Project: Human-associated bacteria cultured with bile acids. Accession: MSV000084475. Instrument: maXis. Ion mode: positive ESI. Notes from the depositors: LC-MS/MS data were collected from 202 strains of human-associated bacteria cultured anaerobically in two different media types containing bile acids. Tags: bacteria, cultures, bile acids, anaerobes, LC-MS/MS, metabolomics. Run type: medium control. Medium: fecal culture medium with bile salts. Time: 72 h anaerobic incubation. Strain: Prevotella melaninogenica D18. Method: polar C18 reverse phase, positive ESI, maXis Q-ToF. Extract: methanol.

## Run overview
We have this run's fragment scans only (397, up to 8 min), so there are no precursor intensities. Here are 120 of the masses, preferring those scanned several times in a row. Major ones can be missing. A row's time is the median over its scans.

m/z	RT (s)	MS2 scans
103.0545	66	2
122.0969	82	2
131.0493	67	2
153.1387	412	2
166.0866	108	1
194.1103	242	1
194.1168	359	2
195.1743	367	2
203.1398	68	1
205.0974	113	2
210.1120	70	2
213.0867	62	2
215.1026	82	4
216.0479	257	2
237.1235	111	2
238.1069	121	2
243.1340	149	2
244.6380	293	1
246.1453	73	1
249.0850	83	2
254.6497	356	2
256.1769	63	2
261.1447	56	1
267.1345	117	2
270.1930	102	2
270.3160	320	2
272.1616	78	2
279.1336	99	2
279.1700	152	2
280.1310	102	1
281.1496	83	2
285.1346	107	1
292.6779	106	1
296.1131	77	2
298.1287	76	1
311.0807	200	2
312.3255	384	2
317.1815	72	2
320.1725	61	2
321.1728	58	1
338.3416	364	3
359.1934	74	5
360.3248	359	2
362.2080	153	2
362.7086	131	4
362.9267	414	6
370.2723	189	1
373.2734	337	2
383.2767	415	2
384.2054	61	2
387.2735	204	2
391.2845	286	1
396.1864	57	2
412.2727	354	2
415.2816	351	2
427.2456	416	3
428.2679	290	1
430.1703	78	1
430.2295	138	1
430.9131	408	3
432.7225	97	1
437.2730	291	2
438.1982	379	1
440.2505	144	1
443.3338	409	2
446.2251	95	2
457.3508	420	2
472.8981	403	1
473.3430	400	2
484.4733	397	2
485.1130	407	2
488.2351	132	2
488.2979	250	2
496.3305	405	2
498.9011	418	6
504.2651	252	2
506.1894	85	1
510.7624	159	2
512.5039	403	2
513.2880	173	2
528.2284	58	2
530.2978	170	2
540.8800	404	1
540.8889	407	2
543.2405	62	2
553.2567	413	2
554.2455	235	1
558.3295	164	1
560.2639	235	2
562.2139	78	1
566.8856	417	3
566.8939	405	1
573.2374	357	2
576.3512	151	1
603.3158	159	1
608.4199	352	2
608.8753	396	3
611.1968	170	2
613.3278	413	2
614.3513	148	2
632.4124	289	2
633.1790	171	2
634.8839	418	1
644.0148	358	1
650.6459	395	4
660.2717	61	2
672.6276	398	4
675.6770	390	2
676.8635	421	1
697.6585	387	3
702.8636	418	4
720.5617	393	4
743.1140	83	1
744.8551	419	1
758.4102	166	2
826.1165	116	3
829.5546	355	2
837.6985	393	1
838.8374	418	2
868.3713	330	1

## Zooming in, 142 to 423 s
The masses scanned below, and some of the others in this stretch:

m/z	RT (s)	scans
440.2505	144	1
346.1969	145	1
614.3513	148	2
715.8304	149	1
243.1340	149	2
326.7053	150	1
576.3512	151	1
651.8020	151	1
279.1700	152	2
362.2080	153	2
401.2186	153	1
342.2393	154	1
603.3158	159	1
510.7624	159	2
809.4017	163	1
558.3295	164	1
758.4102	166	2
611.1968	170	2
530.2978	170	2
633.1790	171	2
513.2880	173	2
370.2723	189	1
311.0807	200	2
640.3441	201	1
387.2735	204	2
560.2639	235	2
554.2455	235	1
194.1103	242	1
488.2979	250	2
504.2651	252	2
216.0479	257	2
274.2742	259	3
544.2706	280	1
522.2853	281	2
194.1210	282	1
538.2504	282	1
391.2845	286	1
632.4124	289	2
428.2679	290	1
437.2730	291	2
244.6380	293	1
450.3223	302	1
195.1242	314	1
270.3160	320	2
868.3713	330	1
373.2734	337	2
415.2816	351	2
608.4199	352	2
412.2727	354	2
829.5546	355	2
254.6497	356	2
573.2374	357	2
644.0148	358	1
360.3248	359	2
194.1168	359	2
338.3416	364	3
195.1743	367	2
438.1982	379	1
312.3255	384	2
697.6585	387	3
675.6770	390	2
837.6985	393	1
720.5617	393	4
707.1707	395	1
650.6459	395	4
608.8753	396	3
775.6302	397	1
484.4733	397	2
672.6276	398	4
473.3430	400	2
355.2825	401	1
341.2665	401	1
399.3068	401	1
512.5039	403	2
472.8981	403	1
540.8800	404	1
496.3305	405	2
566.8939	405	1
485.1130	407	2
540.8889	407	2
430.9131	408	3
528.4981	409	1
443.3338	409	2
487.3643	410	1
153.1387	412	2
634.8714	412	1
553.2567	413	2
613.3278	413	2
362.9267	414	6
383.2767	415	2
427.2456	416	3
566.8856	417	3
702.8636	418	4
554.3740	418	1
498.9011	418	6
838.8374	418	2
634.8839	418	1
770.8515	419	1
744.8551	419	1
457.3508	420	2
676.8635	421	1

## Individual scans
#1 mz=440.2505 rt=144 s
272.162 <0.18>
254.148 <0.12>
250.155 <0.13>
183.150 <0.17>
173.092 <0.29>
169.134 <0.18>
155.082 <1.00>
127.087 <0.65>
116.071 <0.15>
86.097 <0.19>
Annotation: Fragments: 173.092 C7H13N2O3+, 155.082 C7H11N2O2+, 127.087 C6H11N2O+. [M+H]+ of C20H33N5O6; a weak lead is CC(C)CC(NC(=O)C1CCCN1C(=O)CN)C(=O)NCC(=O)N1CCCC1C(=O)O or something close to it. Likely class: Polypeptides.
Structure candidates for C20H33N5O6 [M+H]+, most likely first: CC(C)CC(NC(=O)C1CCCN1C(=O)CN)C(=O)NCC(=O)N1CCCC1C(=O)O, p=0.39 | CCC(C)C(NC(=O)C1CCCN1C(=O)CN)C(=O)NCC(=O)N1CCCC1C(=O)O, p=0.15 | something else, p=0.46

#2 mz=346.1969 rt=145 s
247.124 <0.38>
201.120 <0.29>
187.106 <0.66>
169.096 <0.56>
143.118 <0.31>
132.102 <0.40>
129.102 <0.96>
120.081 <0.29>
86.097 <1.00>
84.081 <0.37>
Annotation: Losses from the precursor: C8H13NO5 to 143.118. Fragments: 169.096 C8H13N2O2+, 129.102 C6H13N2O+, 86.097 C5H12N+. Ion formula C15H28N3O6+; adduct and structure open.

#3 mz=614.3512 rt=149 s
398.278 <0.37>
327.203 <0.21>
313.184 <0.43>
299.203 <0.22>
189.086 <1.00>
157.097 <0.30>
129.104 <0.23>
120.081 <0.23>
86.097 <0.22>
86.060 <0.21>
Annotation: Fragment formulas: 299.203 C9H27N6O5+, 157.097 C7H13N2O2+, 120.081 C8H10N+. Likely formula C27H47N7O9 ([M+H]+, ion C27H48N7O9+).

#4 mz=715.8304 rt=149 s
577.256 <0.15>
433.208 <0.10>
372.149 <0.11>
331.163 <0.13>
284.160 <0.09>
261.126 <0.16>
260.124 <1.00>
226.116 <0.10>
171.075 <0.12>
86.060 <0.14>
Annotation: By mass alone: 86.060 C4H8NO+. No formula scored well. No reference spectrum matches.

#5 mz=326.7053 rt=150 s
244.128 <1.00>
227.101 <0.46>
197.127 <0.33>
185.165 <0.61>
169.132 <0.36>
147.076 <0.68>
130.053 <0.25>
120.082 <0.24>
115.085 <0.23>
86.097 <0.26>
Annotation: By mass alone: 120.082 C8H10N+, 86.097 C5H12N+. No formula scored well. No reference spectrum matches.

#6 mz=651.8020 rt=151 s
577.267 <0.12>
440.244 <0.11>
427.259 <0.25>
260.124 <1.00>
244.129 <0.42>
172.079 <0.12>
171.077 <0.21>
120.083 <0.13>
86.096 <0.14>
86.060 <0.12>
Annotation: By mass alone: 171.077 C7H11N2O3+, 86.096 C5H12N+, 86.060 C4H8NO+. No formula scored well. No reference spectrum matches.

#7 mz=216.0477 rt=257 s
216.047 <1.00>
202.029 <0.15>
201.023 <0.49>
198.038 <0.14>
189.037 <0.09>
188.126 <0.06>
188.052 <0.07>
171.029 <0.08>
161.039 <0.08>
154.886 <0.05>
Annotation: Losses from the precursor: H2O to 198.038, HCN to 189.037, CO to 188.052. Likely formula C12H9NOS ([M+H]+, ion C12H10NOS+). A better scan would help confirm this.

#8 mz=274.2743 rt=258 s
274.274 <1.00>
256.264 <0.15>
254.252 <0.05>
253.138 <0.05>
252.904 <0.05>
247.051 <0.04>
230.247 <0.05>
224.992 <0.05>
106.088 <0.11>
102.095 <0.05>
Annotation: Losses from the precursor: H2O to 256.264. Assigned ions: 256.264 C16H34NO+, 230.247 C14H32NO+. Ion formula C16H36NO2+; adduct and structure open.

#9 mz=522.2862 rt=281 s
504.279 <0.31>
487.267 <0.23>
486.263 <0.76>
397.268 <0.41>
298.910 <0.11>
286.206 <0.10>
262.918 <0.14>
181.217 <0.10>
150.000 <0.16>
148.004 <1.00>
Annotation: Fragments: 504.279 C26H43NNaO5S+, 148.004 C2H7NNaO3S+. [M+Na]+ of C26H45NO6S; a weak lead is Taurodeoxycholic acid, CC(CCC(=O)NCCS(=O)(=O)O)C1CCC2C3CCC4CC(O)CCC4(C)C3CC(O)C12C or something close to it. Likely class: Steroids and steroid derivatives.
Structure candidates for C26H45NO6S [M+Na]+, most likely first: Taurodeoxycholic acid, CC(CCC(=O)NCCS(=O)(=O)O)C1CCC2C3CCC4CC(O)CCC4(C)C3CC(O)C12C, p=0.26 | something else, p=0.74

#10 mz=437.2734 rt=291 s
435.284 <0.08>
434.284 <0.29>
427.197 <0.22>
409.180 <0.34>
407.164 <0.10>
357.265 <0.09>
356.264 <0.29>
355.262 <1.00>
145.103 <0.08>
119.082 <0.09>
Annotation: Tentative composition C25H41O4S+. A better scan would help confirm this. Much of the strong signal is not assigned to this ion.

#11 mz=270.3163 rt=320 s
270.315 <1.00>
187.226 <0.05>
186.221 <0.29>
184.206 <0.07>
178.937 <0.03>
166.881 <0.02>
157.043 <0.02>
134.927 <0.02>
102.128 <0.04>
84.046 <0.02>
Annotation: Ion formula C18H40N+; adduct and structure open. Likely class: Organonitrogen compounds. A better scan would help confirm this.

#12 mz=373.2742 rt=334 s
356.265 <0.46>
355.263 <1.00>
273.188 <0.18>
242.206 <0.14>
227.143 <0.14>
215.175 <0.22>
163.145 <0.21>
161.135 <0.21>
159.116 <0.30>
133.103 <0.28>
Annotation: Losses from the precursor: H2O to 355.263. Peaks explained: 355.263 C24H35O2+, 227.143 C16H19O+, 159.116 C12H15+. Ion formula C24H37O3+; adduct and structure open. Much of the strong signal is not assigned to this ion.

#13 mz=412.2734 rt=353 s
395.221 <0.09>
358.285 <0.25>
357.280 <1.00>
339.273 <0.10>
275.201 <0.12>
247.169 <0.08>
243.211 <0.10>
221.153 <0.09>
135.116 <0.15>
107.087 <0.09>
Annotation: No formula scored well. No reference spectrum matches.

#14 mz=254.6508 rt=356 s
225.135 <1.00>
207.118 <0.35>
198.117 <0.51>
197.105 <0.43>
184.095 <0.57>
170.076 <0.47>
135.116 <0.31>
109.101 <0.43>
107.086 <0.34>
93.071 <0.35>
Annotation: No formula scored well. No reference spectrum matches.

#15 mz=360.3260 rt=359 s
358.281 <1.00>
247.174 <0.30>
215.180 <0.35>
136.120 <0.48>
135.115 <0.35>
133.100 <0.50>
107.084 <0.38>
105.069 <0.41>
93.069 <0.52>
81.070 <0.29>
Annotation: Tentative composition C24H42NO+. A better scan would help confirm this. Much of the strong signal is not assigned to this ion.

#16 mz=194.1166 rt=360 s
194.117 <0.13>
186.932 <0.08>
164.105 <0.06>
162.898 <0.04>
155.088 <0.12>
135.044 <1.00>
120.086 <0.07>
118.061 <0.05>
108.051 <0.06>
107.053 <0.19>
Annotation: Losses from the precursor: C3H9N to 135.044. Tentative composition C11H16NO2+. A better scan would help confirm this.
Structure candidates for C11H16NO2 [M]+, most likely first: (4-carboxyphenyl)methyl-trimethylazanium, C[N+](C)(C)Cc1ccc(C(=O)O)cc1, p=0.10 | something else, p=0.90

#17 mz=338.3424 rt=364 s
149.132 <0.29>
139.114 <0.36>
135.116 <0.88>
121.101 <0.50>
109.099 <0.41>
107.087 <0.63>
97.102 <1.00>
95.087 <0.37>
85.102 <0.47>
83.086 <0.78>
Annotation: Assigned product ions: 121.101 C9H13+, 83.086 C6H11+. Ion formula C22H44NO+; adduct and structure open.

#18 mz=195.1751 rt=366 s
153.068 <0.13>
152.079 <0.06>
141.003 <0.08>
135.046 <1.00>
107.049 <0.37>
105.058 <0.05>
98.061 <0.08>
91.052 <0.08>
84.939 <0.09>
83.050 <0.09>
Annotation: Ion formula C13H23O+; adduct and structure open. A better scan would help confirm this. Much of the strong signal is not assigned to this ion.

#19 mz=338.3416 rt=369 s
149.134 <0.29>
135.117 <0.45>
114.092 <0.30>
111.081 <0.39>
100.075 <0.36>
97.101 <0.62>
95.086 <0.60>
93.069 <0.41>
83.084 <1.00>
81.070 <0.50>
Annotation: Fragment formulas: 97.101 C7H13+, 95.086 C7H11+, 81.070 C6H9+. Ion formula C22H44NO+; adduct and structure open. Likely class: Fatty Acyls.

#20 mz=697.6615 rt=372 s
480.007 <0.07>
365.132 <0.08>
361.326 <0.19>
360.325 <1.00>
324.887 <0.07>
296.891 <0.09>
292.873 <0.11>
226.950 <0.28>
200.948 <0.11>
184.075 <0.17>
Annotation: Tentative composition C44H86N2NaO2+. A better scan would help confirm this.

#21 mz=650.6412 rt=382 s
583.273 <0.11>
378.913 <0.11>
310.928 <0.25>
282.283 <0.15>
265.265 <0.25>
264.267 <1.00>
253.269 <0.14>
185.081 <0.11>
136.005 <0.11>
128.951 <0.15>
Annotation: Tentative composition C42H84NO3+. A better scan would help confirm this. Much of the strong signal is not assigned to this ion.

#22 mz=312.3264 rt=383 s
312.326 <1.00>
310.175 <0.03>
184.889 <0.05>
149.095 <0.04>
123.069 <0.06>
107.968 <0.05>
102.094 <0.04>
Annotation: Tentative composition C20H42NO+. A better scan would help confirm this.

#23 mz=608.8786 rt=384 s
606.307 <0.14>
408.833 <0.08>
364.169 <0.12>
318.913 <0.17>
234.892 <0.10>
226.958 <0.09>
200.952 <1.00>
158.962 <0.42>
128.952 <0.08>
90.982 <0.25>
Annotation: Likely inorganic or metal-containing ion.

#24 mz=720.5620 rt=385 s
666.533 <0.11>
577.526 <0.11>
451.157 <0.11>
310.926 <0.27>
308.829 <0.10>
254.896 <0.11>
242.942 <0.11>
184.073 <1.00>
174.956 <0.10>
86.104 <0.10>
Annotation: Losses from the precursor: 3 H2O to 666.533. No formula scored well. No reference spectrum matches.

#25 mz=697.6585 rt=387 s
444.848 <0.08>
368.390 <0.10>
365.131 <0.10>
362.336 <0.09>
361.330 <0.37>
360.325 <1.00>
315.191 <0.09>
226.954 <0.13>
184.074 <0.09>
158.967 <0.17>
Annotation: Ion formula C44H86N2NaO2+; adduct and structure open. A better scan would help confirm this.

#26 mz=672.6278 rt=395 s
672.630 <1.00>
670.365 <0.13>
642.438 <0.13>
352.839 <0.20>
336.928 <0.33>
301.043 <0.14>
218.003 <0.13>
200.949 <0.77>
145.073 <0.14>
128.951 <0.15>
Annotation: Ion formula C42H83NNaO3+; adduct and structure open. Another ion of the same compound would help confirm this. Much of the strong signal is not assigned to this ion.

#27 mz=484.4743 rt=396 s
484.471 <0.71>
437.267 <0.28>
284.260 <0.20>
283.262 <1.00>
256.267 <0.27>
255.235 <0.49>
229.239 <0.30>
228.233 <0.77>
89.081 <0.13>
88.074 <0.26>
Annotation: Ion formula C30H62NO3+; adduct and structure open. A better scan would help confirm this.

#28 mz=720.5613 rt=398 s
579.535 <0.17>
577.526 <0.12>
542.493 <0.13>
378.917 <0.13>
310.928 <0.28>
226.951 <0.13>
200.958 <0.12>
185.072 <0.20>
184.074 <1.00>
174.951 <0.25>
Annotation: No formula scored well. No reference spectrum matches.

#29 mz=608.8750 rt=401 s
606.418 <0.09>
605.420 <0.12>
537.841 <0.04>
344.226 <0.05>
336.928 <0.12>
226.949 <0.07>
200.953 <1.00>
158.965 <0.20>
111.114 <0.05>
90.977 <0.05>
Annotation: Likely inorganic or metal-containing ion.

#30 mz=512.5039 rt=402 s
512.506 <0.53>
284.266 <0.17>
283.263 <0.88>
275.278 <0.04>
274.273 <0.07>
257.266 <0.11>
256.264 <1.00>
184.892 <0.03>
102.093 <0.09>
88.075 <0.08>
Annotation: Ion formula C32H66NO3+; adduct and structure open. A better scan would help confirm this.

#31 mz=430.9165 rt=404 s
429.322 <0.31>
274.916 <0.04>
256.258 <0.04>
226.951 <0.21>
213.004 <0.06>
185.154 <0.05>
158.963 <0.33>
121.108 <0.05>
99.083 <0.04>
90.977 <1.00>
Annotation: Likely salt cluster ion. A better scan would help confirm this.

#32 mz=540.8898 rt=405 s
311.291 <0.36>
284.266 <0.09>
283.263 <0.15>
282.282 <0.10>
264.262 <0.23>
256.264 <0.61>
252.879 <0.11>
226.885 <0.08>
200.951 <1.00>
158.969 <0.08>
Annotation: Likely inorganic or metal-containing ion. A better scan would help confirm this.

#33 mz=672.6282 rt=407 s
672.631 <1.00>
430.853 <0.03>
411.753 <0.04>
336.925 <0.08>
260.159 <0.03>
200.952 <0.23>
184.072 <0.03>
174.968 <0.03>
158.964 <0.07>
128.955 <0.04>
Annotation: Ion formula C42H83NNaO3+; adduct and structure open. Another ion of the same compound would help confirm this.

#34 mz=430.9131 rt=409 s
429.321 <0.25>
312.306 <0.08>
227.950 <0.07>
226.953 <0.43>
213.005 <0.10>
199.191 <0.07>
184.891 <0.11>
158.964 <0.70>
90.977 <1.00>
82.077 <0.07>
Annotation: Likely salt cluster ion.

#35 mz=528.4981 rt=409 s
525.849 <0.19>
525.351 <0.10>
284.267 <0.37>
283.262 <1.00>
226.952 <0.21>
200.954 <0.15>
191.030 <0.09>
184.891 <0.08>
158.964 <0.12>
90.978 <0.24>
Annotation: Tentative composition C32H66NO4+. A better scan would help confirm this. Much of the strong signal is not assigned to this ion.

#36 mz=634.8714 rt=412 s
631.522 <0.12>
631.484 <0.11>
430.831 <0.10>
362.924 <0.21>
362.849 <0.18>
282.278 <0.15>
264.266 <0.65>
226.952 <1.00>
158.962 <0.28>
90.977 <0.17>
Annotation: Likely salt cluster ion. A better scan would help confirm this.

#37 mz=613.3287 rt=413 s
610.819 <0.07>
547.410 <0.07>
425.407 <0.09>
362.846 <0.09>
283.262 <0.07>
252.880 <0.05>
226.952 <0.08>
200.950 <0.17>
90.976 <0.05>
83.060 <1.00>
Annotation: Tentative composition C34H37N12+. A better scan would help confirm this.

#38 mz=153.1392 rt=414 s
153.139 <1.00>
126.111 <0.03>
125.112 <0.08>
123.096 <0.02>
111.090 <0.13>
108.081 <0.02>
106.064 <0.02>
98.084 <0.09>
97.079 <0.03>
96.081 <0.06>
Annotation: Losses from the precursor: C2H7N to 108.081. Ion formula C9H17N2+; adduct and structure open. A better scan would help confirm this.

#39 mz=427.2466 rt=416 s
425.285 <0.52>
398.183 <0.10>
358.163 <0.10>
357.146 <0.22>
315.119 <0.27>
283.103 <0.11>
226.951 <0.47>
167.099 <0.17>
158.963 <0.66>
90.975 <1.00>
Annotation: Tentative composition C24H36NaO5+. A better scan would help confirm this. Much of the strong signal is not assigned to this ion.

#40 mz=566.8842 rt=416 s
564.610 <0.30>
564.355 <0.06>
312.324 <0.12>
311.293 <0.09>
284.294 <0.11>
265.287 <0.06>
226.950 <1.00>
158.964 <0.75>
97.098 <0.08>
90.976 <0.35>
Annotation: Likely salt cluster ion.

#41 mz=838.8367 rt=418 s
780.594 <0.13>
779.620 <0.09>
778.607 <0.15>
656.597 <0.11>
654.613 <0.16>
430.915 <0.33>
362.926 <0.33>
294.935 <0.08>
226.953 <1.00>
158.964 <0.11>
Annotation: Likely salt cluster ion.

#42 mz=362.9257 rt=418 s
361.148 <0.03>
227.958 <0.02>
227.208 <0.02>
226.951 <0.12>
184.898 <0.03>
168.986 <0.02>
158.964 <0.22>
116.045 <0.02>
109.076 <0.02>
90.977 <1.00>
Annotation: Likely salt cluster ion.

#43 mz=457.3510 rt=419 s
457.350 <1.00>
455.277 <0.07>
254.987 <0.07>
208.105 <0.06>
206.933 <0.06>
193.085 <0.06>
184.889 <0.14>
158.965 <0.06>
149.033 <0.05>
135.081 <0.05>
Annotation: By mass alone: 135.081 C9H11O+. No formula scored well. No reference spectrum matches.

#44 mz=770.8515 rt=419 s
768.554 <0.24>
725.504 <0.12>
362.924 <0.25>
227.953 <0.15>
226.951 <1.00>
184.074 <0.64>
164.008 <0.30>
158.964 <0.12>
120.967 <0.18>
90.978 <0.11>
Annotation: Likely salt cluster ion. A better scan would help confirm this.

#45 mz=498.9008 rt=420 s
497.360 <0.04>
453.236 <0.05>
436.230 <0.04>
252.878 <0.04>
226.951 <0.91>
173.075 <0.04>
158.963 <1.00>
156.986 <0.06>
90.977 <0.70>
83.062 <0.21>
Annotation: Likely salt cluster ion.

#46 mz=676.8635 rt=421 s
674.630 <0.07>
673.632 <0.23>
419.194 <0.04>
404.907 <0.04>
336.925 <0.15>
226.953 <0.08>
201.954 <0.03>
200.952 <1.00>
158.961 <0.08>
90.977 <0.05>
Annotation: Likely inorganic or metal-containing ion.

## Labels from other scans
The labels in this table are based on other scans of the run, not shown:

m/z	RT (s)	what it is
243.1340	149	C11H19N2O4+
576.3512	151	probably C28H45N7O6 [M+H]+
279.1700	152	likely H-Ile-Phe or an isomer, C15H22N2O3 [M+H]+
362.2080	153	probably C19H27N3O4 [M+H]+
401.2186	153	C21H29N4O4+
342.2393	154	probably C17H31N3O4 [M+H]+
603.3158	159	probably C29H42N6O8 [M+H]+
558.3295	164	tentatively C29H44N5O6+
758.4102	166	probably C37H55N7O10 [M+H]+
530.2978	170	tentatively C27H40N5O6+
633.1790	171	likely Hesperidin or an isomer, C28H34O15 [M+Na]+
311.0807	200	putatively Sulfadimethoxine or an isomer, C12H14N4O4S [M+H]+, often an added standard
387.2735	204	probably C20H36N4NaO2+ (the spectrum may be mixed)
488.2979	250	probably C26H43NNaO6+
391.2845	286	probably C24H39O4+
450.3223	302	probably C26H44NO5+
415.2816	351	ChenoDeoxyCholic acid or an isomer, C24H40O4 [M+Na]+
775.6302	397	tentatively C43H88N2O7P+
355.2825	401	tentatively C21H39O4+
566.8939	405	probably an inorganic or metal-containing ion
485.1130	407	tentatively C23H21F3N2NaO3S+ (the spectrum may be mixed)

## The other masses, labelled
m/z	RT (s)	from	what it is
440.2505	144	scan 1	tentatively CC(C)CC(NC(=O)C1CCCN1C(=O)CN)C(=O)NCC(=O)N1CCCC1C(=O)O or an isomer, C20H33N5O6 [M+H]+
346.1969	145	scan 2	probably C15H28N3O6+
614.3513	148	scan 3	probably C27H47N7O9 [M+H]+
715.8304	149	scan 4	unassigned
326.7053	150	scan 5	unassigned
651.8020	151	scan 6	unassigned
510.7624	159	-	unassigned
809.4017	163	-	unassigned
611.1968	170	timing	probably [M+H]+ of the molecule that gives 633.1790 (likely Hesperidin or an isomer)
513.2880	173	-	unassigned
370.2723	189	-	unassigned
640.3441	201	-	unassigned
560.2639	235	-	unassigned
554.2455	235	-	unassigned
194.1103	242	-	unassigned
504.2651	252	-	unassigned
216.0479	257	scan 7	probably C12H9NOS [M+H]+
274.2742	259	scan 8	probably C16H36NO2+
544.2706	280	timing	probably [M+2Na-H]+ of the molecule that gives 522.2853 (tentatively Taurodeoxycholic acid or an isomer)
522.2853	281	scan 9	tentatively Taurodeoxycholic acid or an isomer, C26H45NO6S [M+Na]+
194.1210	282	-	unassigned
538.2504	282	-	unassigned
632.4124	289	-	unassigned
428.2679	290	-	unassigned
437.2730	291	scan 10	tentatively C25H41O4S+ (the spectrum may be mixed)
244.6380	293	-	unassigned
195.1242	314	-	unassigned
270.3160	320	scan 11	probably C18H40N+
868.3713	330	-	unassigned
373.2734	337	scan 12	probably C24H37O3+ (the spectrum may be mixed)
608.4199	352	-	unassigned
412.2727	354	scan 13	unassigned
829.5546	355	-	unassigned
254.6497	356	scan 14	unassigned
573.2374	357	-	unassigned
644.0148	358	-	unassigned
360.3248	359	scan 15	tentatively C24H42NO+ (the spectrum may be mixed)
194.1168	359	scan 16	tentatively C11H16NO2+
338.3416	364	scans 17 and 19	probably C22H44NO+
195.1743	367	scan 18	probably C13H23O+ (the spectrum may be mixed)
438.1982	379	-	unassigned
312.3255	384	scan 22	tentatively C20H42NO+
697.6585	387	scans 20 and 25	tentatively C44H86N2NaO2+
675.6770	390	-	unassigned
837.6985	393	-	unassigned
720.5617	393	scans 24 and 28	unassigned
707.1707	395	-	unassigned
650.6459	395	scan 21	tentatively C42H84NO3+ (the spectrum may be mixed)
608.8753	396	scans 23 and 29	probably an inorganic or metal-containing ion
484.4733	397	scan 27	probably C30H62NO3+
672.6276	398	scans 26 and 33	probably C42H83NNaO3+ (the spectrum may be mixed)
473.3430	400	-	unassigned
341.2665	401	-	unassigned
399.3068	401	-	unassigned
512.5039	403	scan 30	probably C32H66NO3+
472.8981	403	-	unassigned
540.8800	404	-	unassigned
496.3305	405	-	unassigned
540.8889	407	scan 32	probably an inorganic or metal-containing ion
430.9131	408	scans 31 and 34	probably a salt cluster ion
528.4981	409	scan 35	tentatively C32H66NO4+ (the spectrum may be mixed)
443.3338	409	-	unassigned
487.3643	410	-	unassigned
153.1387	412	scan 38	probably C9H17N2+
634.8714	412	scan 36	probably a salt cluster ion
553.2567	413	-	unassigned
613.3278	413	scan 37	tentatively C34H37N12+
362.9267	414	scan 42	probably a salt cluster ion
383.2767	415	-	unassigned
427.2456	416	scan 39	tentatively C24H36NaO5+ (the spectrum may be mixed)
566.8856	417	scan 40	probably a salt cluster ion
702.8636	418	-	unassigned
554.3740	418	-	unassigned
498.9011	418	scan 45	probably a salt cluster ion
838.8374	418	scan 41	probably a salt cluster ion
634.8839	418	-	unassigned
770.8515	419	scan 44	probably a salt cluster ion
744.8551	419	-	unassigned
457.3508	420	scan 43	unassigned
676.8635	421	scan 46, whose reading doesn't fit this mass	unassigned

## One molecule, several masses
- At 171 s, 2 masses probably come from one molecule, likely Hesperidin or an isomer (C28H34O15): 633.1790 [M+Na]+ and 611.1968 [M+H]+.
- At 281 s, 2 masses probably come from one molecule, tentatively Taurodeoxycholic acid or an isomer (C26H45NO6S): 522.2853 [M+Na]+ and 544.2706 [M+2Na-H]+.